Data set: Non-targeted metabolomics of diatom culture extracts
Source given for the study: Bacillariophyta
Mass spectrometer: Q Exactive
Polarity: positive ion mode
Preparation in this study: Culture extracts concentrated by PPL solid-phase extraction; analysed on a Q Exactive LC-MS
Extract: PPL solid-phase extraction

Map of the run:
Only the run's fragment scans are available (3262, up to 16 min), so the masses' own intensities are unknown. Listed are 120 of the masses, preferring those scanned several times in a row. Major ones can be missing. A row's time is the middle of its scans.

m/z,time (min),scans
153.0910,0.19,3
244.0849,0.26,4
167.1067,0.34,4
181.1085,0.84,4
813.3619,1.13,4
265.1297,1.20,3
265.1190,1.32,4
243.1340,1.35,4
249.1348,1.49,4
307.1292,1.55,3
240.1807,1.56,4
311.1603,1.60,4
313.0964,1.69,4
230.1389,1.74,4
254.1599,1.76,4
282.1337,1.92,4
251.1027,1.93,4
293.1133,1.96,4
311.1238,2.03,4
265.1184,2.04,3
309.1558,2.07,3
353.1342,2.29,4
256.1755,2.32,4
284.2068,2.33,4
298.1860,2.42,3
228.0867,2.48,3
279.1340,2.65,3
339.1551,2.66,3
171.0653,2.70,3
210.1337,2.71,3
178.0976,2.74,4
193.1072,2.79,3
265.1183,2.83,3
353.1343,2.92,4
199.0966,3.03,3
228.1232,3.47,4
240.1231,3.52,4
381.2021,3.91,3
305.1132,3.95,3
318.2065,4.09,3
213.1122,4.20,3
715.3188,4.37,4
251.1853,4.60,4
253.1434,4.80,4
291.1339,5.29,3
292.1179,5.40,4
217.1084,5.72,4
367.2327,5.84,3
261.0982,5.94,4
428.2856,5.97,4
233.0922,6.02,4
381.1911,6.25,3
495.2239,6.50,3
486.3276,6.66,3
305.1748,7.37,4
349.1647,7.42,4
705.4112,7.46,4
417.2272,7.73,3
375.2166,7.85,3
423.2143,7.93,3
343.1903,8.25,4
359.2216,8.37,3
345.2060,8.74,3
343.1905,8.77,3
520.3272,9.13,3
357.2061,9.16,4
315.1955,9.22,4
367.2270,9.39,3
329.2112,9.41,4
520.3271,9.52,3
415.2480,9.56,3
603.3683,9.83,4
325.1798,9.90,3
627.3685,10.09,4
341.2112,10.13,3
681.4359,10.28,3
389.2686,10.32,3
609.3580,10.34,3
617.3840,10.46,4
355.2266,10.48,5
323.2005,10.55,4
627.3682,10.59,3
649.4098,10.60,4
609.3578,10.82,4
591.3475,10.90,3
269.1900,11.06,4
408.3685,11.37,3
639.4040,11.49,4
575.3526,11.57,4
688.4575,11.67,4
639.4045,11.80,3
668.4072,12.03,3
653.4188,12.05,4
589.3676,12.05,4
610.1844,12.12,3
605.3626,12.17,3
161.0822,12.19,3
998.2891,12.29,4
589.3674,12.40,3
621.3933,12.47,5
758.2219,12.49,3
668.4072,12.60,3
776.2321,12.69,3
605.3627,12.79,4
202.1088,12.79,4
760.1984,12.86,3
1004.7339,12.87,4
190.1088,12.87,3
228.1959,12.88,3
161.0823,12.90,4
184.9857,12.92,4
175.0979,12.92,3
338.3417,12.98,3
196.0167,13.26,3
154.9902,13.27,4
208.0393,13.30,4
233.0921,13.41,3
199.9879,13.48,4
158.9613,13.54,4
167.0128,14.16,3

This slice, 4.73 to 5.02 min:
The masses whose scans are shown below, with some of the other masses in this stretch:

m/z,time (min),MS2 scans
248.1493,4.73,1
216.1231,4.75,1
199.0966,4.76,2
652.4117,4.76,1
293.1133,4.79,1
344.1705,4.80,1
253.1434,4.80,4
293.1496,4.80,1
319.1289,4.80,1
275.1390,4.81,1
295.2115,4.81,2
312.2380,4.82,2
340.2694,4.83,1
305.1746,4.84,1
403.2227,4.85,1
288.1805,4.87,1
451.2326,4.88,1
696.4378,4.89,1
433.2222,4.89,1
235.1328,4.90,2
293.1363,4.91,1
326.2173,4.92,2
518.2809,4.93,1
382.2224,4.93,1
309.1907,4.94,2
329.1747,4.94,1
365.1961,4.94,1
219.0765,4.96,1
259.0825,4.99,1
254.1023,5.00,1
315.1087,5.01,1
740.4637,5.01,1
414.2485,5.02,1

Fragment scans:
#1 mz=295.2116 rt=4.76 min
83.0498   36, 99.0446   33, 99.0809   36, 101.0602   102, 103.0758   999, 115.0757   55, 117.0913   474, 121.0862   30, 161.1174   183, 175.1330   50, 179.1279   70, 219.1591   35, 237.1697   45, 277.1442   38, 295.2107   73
Likely formula C14H30O6 ([M+H]+, ion C14H31O6+). Estimated probability 0.97. Likely class: Organooxygen compounds.
Structure candidates for C14H30O6 [M+H]+, most likely first: CC(O)COC(C)COC(C)COC(C)COCCO (in silico) (14%) | CC(O)COCC(C)OCCOC(C)COCC(C)O (3%) | none of these (83%)
Peak assignments: 101.0602 C5H9O2+ | 103.0758 C5H11O2+ loss of C9H20O4 | 115.0757 C6H11O2+ | 117.0913 C6H13O2+ loss of C8H18O4 | 161.1174 C8H17O3+ loss of C6H14O3 | 175.1330 C9H19O3+ loss of C5H12O3 | 179.1279 C8H19O4+ loss of C6H12O2 | 237.1697 C11H25O5+ loss of C3H6O | 295.2107 precursor

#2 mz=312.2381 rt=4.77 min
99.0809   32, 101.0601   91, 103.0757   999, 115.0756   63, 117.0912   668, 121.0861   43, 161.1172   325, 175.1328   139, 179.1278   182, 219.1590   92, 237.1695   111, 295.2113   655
Comes out with scan 1, and the two masses fit one molecule, C14H30O6, as [M+H]+ there and [M+NH4]+ here. So this ion is probably C14H34NO6+.
Structure candidates for C14H30O6 [M+NH4]+, most likely first: OCCCOCCCOCCCOCCOCCCO (in silico) (10%) | OCCCOCCCOCCCOCCCOCCO (in silico) (3%) | none of these (87%)
Peak assignments: 101.0601 C5H9O2+ | 103.0757 C5H11O2+ | 115.0756 C6H11O2+ | 117.0912 C6H13O2+ | 161.1172 C8H17O3+ | 179.1278 C8H19O4+ loss of C6H15NO2 | 219.1590 C11H23O4+ | 237.1695 C11H25O5+ loss of C3H9NO | 295.2113 C14H31O6+ loss of NH3

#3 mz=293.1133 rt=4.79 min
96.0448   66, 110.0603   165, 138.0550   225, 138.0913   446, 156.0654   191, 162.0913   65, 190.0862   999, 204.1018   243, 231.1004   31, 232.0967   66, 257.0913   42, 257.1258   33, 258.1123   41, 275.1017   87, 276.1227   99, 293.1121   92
Likely formula C14H16N2O5 ([M+H]+, ion C14H17N2O5+). Estimated probability 0.84.
Peak assignments: 96.0448 C5H6NO+ loss of C9H11NO4 | 110.0603 C6H8NO+ loss of C8H9NO4 | 138.0550 C7H8NO2+ loss of C7H9NO3 | 138.0913 C8H12NO+ loss of C6H5NO4 | 156.0654 C7H10NO3+ loss of C7H7NO2 | 162.0913 C10H12NO+ loss of C4H5NO4 | 190.0862 C11H12NO2+ loss of C3H5NO3 | 204.1018 C12H14NO2+ loss of C2H3NO3 | 232.0967 C13H14NO3+ loss of CH3NO2 | 293.1121 precursor

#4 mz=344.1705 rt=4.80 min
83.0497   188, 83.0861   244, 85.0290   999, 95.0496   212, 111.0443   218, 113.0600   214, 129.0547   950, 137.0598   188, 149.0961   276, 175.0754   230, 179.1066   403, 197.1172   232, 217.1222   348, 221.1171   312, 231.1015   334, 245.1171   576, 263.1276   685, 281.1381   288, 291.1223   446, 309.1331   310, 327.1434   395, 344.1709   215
Likely formula C16H22O7 ([M+NH4]+, ion C16H26NO7+). Estimated probability 0.99.
Peak assignments: 83.0497 C5H7O+ | 83.0861 C6H11+ | 85.0290 C4H5O2+ | 95.0496 C6H7O+ | 111.0443 C6H7O2+ | 113.0600 C6H9O2+ | 129.0547 C6H9O3+ | 137.0598 C8H9O2+ | 175.0754 C11H11O2+ | 179.1066 C11H15O2+ loss of C5H11NO5 | 197.1172 C11H17O3+ loss of C5H9NO4 | 217.1222 C14H17O2+ | 221.1171 C13H17O3+ loss of C3H9NO4 | 231.1015 C14H15O3+ | 245.1171 C15H17O3+ | 263.1276 C15H19O4+ | 281.1381 C15H21O5+ loss of CH5NO2 | 291.1223 C16H19O5+ loss of 2 H2O + NH3 | 309.1331 C16H21O6+ loss of H2O + NH3 | 327.1434 C16H23O7+ loss of NH3 | 344.1709 precursor

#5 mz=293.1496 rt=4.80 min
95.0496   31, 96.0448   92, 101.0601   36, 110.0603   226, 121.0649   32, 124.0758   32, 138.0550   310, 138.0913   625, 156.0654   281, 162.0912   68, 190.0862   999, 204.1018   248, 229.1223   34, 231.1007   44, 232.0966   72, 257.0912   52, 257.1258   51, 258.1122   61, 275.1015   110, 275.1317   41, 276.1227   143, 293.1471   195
The ion is C15H21N2O4+. Estimated probability 0.99.
Peak assignments: 96.0448 C5H6NO+ loss of C10H15NO3 | 110.0603 C6H8NO+ loss of C9H13NO3 | 138.0550 C7H8NO2+ loss of C8H13NO2 | 138.0913 C8H12NO+ loss of C7H9NO3 | 156.0654 C7H10NO3+ loss of C8H11NO | 162.0912 C10H12NO+ loss of C5H9NO3 | 190.0862 C11H12NO2+ loss of C4H9NO2 | 204.1018 C12H14NO2+ loss of C3H7NO2 | 232.0966 C13H14NO3+ loss of C2H7NO | 258.1122 C15H16NO3+ loss of H2O + NH3 | 276.1227 C15H18NO4+ loss of NH3 | 293.1471 precursor

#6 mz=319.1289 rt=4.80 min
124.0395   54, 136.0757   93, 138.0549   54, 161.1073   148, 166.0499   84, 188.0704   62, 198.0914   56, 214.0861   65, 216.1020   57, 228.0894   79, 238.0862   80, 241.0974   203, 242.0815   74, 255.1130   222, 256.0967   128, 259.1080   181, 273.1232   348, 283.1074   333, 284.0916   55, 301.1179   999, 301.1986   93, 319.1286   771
Likely formula C16H18N2O5 ([M+H]+, ion C16H19N2O5+). Estimated probability 0.88.
Peak assignments: 124.0395 C6H6NO2+ loss of C10H13NO3 | 136.0757 C8H10NO+ loss of C8H9NO4 | 138.0549 C7H8NO2+ loss of C9H11NO3 | 161.1073 C10H13N2+ loss of C6H6O5 | 166.0499 C8H8NO3+ loss of C8H11NO2 | 188.0704 C11H10NO2+ loss of C5H9NO3 | 198.0914 C13H12NO+ loss of C3H7NO4 | 214.0861 C13H12NO2+ loss of C3H7NO3 | 216.1020 C13H14NO2+ loss of C3H5NO3 | 238.0862 C15H12NO2+ | 241.0974 C14H13N2O2+ loss of C2H6O3 | 242.0815 C14H12NO3+ loss of C2H7NO2 | 255.1130 C15H15N2O2+ loss of CH2O2 + H2O | 256.0967 C15H14NO3+ loss of CH5NO2 | 259.1080 C14H15N2O3+ loss of C2H4O2 | 273.1232 C15H17N2O3+ loss of CH2O2 | 283.1074 C16H15N2O3+ loss of 2 H2O | 284.0916 C16H14NO4+ loss of H2O + NH3 | 301.1179 C16H17N2O4+ loss of H2O | 319.1286 precursor

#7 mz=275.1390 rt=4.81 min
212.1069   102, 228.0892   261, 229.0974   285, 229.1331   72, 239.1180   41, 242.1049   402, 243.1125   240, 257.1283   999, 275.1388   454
Likely formula C15H18N2O3 ([M+H]+, ion C15H19N2O3+). Estimated probability 0.94.
Peak assignments: 212.1069 C14H14NO+ loss of CH5NO2 | 228.0892 C13H12N2O2+• | 229.0974 C13H13N2O2+ loss of C2H6O | 229.1331 C14H17N2O+ loss of CH2O2 | 239.1180 C15H15N2O+ loss of 2 H2O | 242.1049 C14H14N2O2+• | 243.1125 C14H15N2O2+ loss of CH4O | 257.1283 C15H17N2O2+ loss of H2O | 275.1388 precursor

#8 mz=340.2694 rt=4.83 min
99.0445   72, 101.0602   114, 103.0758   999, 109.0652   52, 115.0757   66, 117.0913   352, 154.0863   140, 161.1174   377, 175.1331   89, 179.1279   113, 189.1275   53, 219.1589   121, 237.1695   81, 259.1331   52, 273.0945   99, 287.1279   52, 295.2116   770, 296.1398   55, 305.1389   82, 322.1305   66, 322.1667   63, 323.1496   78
Tentative composition C16H38NO6+. Estimated probability 0.53.
Peak assignments: 99.0445 C5H7O2+ | 101.0602 C5H9O2+ | 103.0758 C5H11O2+ | 109.0652 C7H9O+ | 115.0757 C6H11O2+ | 117.0913 C6H13O2+ | 154.0863 C8H12NO2+ | 161.1174 C8H17O3+ | 175.1331 C9H19O3+ | 179.1279 C8H19O4+ loss of C8H19NO2 | 237.1695 C11H25O5+ loss of C5H13NO | 295.2116 C14H31O6+ loss of C2H7N

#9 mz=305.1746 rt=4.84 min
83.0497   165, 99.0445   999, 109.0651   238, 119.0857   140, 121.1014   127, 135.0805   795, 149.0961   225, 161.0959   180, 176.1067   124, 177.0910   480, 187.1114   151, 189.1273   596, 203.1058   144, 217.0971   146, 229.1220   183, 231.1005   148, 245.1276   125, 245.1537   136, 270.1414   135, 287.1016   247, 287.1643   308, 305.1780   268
The ion is C18H25O4+. Estimated probability 1.00.
Peak assignments: 83.0497 C5H7O+ | 99.0445 C5H7O2+ | 109.0651 C7H9O+ loss of C11H16O3 | 119.0857 C9H11+ loss of C9H14O4 | 161.0959 C11H13O+ loss of C7H12O3 | 177.0910 C11H13O2+ loss of C7H12O2 | 187.1114 C13H15O+ loss of C5H10O3 | 189.1273 C13H17O+ loss of C5H8O3 | 229.1220 C15H17O2+ loss of C3H8O2 | 245.1537 C16H21O2+ loss of C2H4O2 | 287.1643 C18H23O3+ loss of H2O | 305.1780 precursor

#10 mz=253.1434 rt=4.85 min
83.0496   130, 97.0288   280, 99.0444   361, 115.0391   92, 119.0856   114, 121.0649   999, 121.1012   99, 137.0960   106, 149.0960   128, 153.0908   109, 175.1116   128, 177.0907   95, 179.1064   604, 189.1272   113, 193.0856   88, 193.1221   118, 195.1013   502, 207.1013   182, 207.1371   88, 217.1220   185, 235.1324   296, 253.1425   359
Likely formula C14H20O4 ([M+H]+, ion C14H21O4+). Estimated probability 0.71.
Peak assignments: 83.0496 C5H7O+ loss of C9H14O3 | 97.0288 C5H5O2+ loss of C9H16O2 | 99.0444 C5H7O2+ loss of C9H14O2 | 115.0391 C5H7O3+ loss of C9H14O | 119.0856 C9H11+ loss of C5H10O4 | 121.0649 C8H9O+ loss of C6H12O3 | 137.0960 C9H13O+ loss of C5H8O3 | 153.0908 C9H13O2+ loss of C5H8O2 | 175.1116 C12H15O+ loss of C2H6O3 | 177.0907 C11H13O2+ loss of C3H8O2 | 179.1064 C11H15O2+ loss of C3H6O2 | 189.1272 C13H17O+ loss of CH2O2 + H2O | 193.0856 C11H13O3+ loss of C3H8O | 193.1221 C12H17O2+ loss of C2H4O2 | 195.1013 C11H15O3+ loss of C3H6O | 207.1013 C12H15O3+ loss of C2H6O | 217.1220 C14H17O2+ loss of 2 H2O | 235.1324 C14H19O3+ loss of H2O | 253.1425 precursor

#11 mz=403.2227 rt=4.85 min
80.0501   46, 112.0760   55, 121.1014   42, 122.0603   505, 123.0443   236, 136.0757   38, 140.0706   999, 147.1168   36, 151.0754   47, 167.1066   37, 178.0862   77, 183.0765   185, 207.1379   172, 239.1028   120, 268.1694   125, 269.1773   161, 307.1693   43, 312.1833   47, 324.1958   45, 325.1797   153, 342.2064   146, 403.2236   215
Tentative composition C22H31N2O5+. Estimated probability 0.82.
Peak assignments: 80.0501 C5H6N+ | 112.0760 C6H10NO+ | 122.0603 C7H8NO+ | 123.0443 C7H7O2+ | 140.0706 C7H10NO2+ | 151.0754 C9H11O2+ | 178.0862 C10H12NO2+ | 183.0765 C8H11N2O3+ | 207.1379 C13H19O2+ loss of C9H12N2O3 | 239.1028 C11H15N2O4+ loss of C11H16O | 268.1694 C18H22NO+ loss of C4H9NO4 | 269.1773 C18H23NO+• | 307.1693 C21H23O2+ | 324.1958 C21H26NO2+ loss of CH5NO3 | 325.1797 C21H25O3+ loss of CH6N2O2 | 342.2064 C21H28NO3+ loss of CH3NO2 | 403.2236 precursor

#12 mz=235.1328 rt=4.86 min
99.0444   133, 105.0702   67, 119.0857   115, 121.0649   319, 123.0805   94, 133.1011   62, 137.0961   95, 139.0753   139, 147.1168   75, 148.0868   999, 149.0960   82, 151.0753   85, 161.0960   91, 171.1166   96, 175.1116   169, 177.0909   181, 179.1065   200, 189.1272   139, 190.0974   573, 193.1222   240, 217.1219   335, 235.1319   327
Likely formula C14H18O3 ([M+H]+, ion C14H19O3+). Estimated probability 0.79.
Peak assignments: 99.0444 C5H7O2+ loss of C9H12O | 105.0702 C8H9+ loss of C6H10O3 | 119.0857 C9H11+ loss of C5H8O3 | 121.0649 C8H9O+ loss of C6H10O2 | 137.0961 C9H13O+ loss of C5H6O2 | 139.0753 C8H11O2+ loss of C6H8O | 147.1168 C11H15+ loss of C3H4O3 | 151.0753 C9H11O2+ loss of C5H8O | 161.0960 C11H13O+ loss of C3H6O2 | 171.1166 C13H15+ loss of CH2O2 + H2O | 175.1116 C12H15O+ loss of C2H4O2 | 177.0909 C11H13O2+ loss of C3H6O | 179.1065 C11H15O2+ loss of C3H4O | 189.1272 C13H17O+ loss of CH2O2 | 193.1222 C12H17O2+ loss of C2H2O | 217.1219 C14H17O2+ loss of H2O | 235.1319 precursor

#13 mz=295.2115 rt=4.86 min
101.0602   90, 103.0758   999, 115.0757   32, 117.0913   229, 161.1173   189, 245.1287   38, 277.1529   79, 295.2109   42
Likely formula C14H30O6 ([M+H]+, ion C14H31O6+). Estimated probability 0.97. Likely class: Organooxygen compounds.
Structure candidates for C14H30O6 [M+H]+, most likely first: CC(O)COC(C)COC(C)COC(C)COCCO (in silico) (14%) | CC(O)COCC(C)OCCOC(C)COCC(C)O (3%) | none of these (83%)
Peak assignments: 101.0602 C5H9O2+ | 103.0758 C5H11O2+ loss of C9H20O4 | 117.0913 C6H13O2+ loss of C8H18O4 | 161.1173 C8H17O3+ loss of C6H14O3 | 295.2109 precursor

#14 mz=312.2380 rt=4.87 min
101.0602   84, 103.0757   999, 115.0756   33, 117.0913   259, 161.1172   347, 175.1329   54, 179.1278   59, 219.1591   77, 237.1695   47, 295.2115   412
Appears at about the same time as scan 1, and together they fit one molecule, C14H30O6, as [M+H]+ there and [M+NH4]+ here. The ion is then C14H34NO6+.
Structure candidates for C14H30O6 [M+NH4]+, most likely first: OCCCOCCCOCCCOCCOCCCO (in silico) (10%) | OCCCOCCCOCCCOCCCOCCO (in silico) (3%) | none of these (87%)
Peak assignments: 101.0602 C5H9O2+ | 103.0757 C5H11O2+ | 117.0913 C6H13O2+ | 161.1172 C8H17O3+ | 179.1278 C8H19O4+ loss of C6H15NO2 | 219.1591 C11H23O4+ | 237.1695 C11H25O5+ loss of C3H9NO | 295.2115 C14H31O6+ loss of NH3

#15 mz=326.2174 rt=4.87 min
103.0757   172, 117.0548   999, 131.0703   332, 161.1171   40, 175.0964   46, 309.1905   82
Likely formula C14H28O7 ([M+NH4]+, ion C14H32NO7+). Estimated probability 0.98.
Peak assignments: 103.0757 C5H11O2+ | 117.0548 C5H9O3+ | 131.0703 C6H11O3+ | 175.0964 C8H15O4+ | 309.1905 C14H29O7+ loss of NH3

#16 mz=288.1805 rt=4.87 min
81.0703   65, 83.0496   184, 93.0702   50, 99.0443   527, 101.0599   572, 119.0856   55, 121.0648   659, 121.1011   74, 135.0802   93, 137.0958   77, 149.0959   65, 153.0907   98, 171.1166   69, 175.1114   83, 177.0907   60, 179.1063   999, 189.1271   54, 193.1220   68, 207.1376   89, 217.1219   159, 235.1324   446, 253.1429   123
Likely formula C14H22O5 ([M+NH4]+, ion C14H26NO5+). Estimated probability 0.99.
Peak assignments: 81.0703 C6H9+ | 83.0496 C5H7O+ | 93.0702 C7H9+ loss of C7H17NO5 | 99.0443 C5H7O2+ loss of C9H19NO3 | 101.0599 C5H9O2+ loss of C9H17NO3 | 119.0856 C9H11+ | 121.0648 C8H9O+ | 137.0958 C9H13O+ loss of C5H13NO4 | 153.0907 C9H13O2+ loss of C5H13NO3 | 171.1166 C13H15+ | 175.1114 C12H15O+ | 177.0907 C11H13O2+ | 179.1063 C11H15O2+ | 189.1271 C13H17O+ | 193.1220 C12H17O2+ | 207.1376 C13H19O2+ | 217.1219 C14H17O2+ | 235.1324 C14H19O3+ loss of 2 H2O + NH3 | 253.1429 C14H21O4+ loss of H2O + NH3

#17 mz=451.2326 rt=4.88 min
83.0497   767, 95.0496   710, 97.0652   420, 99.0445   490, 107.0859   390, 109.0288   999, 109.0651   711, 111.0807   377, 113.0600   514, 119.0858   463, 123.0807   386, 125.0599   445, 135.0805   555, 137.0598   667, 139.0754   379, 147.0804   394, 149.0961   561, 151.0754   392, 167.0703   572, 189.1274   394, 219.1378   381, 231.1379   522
The ion is C24H35O8+. Estimated probability 0.98.
Peak assignments: 83.0497 C5H7O+ | 95.0496 C6H7O+ | 97.0652 C6H9O+ | 99.0445 C5H7O2+ | 107.0859 C8H11+ | 109.0288 C6H5O2+ | 109.0651 C7H9O+ | 111.0807 C7H11O+ | 113.0600 C6H9O2+ | 119.0858 C9H11+ | 125.0599 C7H9O2+ | 137.0598 C8H9O2+ | 139.0754 C8H11O2+ | 147.0804 C10H11O+ | 151.0754 C9H11O2+ | 167.0703 C9H11O3+ | 189.1274 C13H17O+ | 219.1378 C14H19O2+ | 231.1379 C15H19O2+

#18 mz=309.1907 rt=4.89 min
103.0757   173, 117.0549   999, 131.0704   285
Appears at about the same time as scan 15, and the two masses fit one molecule, C14H28O7, as [M+NH4]+ there and [M+H]+ here. So this ion is probably C14H29O7+.
Peak assignments: 103.0757 C5H11O2+ | 117.0549 C5H9O3+ loss of C9H20O4 | 131.0704 C6H11O3+ loss of C8H18O4

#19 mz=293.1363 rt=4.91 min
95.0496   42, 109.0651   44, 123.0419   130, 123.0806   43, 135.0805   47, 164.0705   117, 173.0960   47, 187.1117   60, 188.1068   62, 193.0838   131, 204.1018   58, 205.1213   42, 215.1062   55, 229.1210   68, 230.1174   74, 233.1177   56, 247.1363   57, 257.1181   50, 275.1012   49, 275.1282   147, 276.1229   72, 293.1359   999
Appears at about the same time as scan 16, and the two masses fit one molecule, C14H22O5, as [M+NH4]+ there and [M+Na]+ here. That would make the ion C14H22NaO5+.
Peak assignments: 95.0496 C6H7O+ loss of C8H15NaO4 | 109.0651 C7H9O+ loss of C7H13NaO4 | 123.0419 C5H8NaO2+ loss of C9H14O3 | 173.0960 C12H13O+ | 187.1117 C13H15O+ | 193.0838 C9H14NaO3+ loss of C5H8O2 | 215.1062 C14H15O2+ | 229.1210 C13H18NaO2+ loss of CH2O2 + H2O | 233.1177 C14H17O3+ | 293.1359 precursor

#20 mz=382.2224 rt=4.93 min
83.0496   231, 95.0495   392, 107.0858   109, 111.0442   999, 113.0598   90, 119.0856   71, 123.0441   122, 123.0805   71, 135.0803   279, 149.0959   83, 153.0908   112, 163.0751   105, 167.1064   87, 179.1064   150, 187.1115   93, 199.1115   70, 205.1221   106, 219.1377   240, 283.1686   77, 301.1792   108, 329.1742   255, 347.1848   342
Likely formula C20H28O6 ([M+NH4]+, ion C20H32NO6+). Estimated probability 0.99.
Peak assignments: 83.0496 C5H7O+ | 95.0495 C6H7O+ | 107.0858 C8H11+ | 111.0442 C6H7O2+ | 113.0598 C6H9O2+ | 119.0856 C9H11+ | 123.0441 C7H7O2+ | 153.0908 C9H13O2+ | 163.0751 C10H11O2+ | 167.1064 C10H15O2+ | 179.1064 C11H15O2+ | 187.1115 C13H15O+ loss of C7H17NO5 | 199.1115 C14H15O+ | 205.1221 C13H17O2+ loss of C7H15NO4 | 219.1377 C14H19O2+ loss of C6H13NO4 | 283.1686 C19H23O2+ | 329.1742 C20H25O4+ loss of 2 H2O + NH3 | 347.1848 C20H27O5+ loss of H2O + NH3

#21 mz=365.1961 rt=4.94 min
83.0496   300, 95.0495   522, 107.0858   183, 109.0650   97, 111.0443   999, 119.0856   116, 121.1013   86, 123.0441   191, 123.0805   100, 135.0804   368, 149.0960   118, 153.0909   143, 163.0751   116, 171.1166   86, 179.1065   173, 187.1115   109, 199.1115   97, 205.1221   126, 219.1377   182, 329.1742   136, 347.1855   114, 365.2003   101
Appears at about the same time as scan 20, and the two masses fit one molecule, C20H28O6, as [M+NH4]+ there and [M+H]+ here. The ion is then C20H29O6+.
Peak assignments: 83.0496 C5H7O+ | 95.0495 C6H7O+ | 107.0858 C8H11+ | 109.0650 C7H9O+ | 111.0443 C6H7O2+ | 119.0856 C9H11+ | 123.0441 C7H7O2+ | 153.0909 C9H13O2+ | 163.0751 C10H11O2+ | 171.1166 C13H15+ loss of C7H14O6 | 179.1065 C11H15O2+ loss of C9H14O4 | 187.1115 C13H15O+ loss of C7H14O5 | 199.1115 C14H15O+ loss of C6H14O5 | 205.1221 C13H17O2+ loss of C7H12O4 | 219.1377 C14H19O2+ loss of C6H10O4 | 329.1742 C20H25O4+ loss of 2 H2O | 347.1855 C20H27O5+ loss of H2O | 365.2003 precursor

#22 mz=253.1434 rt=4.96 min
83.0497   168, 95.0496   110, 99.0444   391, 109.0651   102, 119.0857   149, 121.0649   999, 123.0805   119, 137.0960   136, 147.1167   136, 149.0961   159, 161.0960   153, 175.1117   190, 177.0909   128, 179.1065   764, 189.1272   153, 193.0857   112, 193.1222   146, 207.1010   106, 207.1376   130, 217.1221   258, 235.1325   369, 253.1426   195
Elutes with scan 16, and together they fit one molecule, C14H22O5, as [M+NH4]+ there and [M+H-H2O]+ here. The ion is then C14H21O4+.
Peak assignments: 83.0497 C5H7O+ loss of C9H14O3 | 95.0496 C6H7O+ loss of C8H14O3 | 99.0444 C5H7O2+ loss of C9H14O2 | 109.0651 C7H9O+ loss of C7H12O3 | 119.0857 C9H11+ loss of C5H10O4 | 121.0649 C8H9O+ loss of C6H12O3 | 137.0960 C9H13O+ loss of C5H8O3 | 147.1167 C11H15+ loss of C3H6O4 | 161.0960 C11H13O+ loss of C3H8O3 | 175.1117 C12H15O+ loss of C2H6O3 | 177.0909 C11H13O2+ loss of C3H8O2 | 179.1065 C11H15O2+ loss of C3H6O2 | 189.1272 C13H17O+ loss of CH2O2 + H2O | 193.1222 C12H17O2+ loss of C2H4O2 | 207.1010 C12H15O3+ loss of C2H6O | 207.1376 C13H19O2+ loss of CH2O2 | 217.1221 C14H17O2+ loss of 2 H2O | 235.1325 C14H19O3+ loss of H2O | 253.1426 precursor

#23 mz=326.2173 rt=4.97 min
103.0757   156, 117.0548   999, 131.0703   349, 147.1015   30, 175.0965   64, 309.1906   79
Likely formula C14H28O7 ([M+NH4]+, ion C14H32NO7+). Estimated probability 0.98.
Peak assignments: 103.0757 C5H11O2+ | 117.0548 C5H9O3+ | 131.0703 C6H11O3+ | 175.0965 C8H15O4+ | 309.1906 C14H29O7+ loss of NH3

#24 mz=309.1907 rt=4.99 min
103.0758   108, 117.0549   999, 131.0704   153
Comes out with scan 15, and together they fit one molecule, C14H28O7, as [M+NH4]+ there and [M+H]+ here. The ion is then C14H29O7+.
Peak assignments: 103.0758 C5H11O2+ | 117.0549 C5H9O3+ loss of C9H20O4 | 131.0704 C6H11O3+ loss of C8H18O4

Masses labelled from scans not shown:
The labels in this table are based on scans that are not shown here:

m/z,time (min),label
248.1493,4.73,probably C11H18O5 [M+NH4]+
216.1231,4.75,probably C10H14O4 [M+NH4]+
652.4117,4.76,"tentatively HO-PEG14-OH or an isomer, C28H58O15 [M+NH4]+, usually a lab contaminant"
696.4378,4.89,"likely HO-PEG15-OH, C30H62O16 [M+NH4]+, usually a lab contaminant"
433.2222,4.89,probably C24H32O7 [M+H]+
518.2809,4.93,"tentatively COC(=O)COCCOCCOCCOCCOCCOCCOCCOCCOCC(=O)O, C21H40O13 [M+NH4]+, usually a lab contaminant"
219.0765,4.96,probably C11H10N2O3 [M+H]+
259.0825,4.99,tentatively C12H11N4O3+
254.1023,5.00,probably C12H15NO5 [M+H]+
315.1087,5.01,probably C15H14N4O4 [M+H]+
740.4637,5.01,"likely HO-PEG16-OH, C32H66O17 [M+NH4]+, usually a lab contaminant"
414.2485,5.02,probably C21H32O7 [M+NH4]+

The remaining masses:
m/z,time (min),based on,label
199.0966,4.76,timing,probably [M+H]+ of the molecule that gives 216.1231 (C10H14O4)
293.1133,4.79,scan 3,probably C14H16N2O5 [M+H]+
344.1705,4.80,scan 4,probably C16H22O7 [M+NH4]+
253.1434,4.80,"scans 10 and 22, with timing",probably [M+H-H2O]+ of the molecule that gives 288.1805 (C14H22O5)
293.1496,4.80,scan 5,C15H21N2O4+
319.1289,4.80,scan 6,probably C16H18N2O5 [M+H]+
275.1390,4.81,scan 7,probably C15H18N2O3 [M+H]+
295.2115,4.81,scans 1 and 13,probably C14H30O6 [M+H]+
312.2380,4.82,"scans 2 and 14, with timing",probably [M+NH4]+ of the molecule that gives 295.2115 (C14H30O6)
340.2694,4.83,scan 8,tentatively C16H38NO6+
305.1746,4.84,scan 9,C18H25O4+
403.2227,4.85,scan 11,tentatively C22H31N2O5+
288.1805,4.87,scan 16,probably C14H22O5 [M+NH4]+
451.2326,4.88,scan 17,C24H35O8+
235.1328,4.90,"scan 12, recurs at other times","probably C14H18O3 [M+H]+ (perhaps background, or a peak's tail)"
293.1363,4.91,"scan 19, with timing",probably [M+Na]+ of the molecule that gives 288.1805 (C14H22O5)
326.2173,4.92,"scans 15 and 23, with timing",probably [M+NH4]+ of the molecule that gives 309.1907 (C14H28O7)
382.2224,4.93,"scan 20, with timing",probably [M+NH4]+ of the molecule that gives 365.1961 (C20H28O6)
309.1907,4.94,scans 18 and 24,probably C14H28O7 [M+H]+
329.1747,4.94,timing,probably [M+H-2H2O]+ of the molecule that gives 365.1961 (C20H28O6)
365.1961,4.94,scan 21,probably C20H28O6 [M+H]+

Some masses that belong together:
- At 4.75 min, 2 masses probably come from one molecule, C10H14O4: 216.1231 [M+NH4]+ and 199.0966 [M+H]+.
- At 4.81 min, 2 masses probably come from one molecule, C14H30O6: 295.2115 [M+H]+ and 312.2380 [M+NH4]+.
- At 4.87 min, 3 masses probably come from one molecule, C14H22O5: 288.1805 [M+NH4]+, 293.1363 [M+Na]+ and 253.1434 [M+H-H2O]+.
- At 4.94 min, 2 masses probably come from one molecule, C14H28O7: 309.1907 [M+H]+ and 326.2173 [M+NH4]+.
- At 4.94 min, 3 masses probably come from one molecule, C20H28O6: 365.1961 [M+H]+, 382.2224 [M+NH4]+ and 329.1747 [M+H-2H2O]+.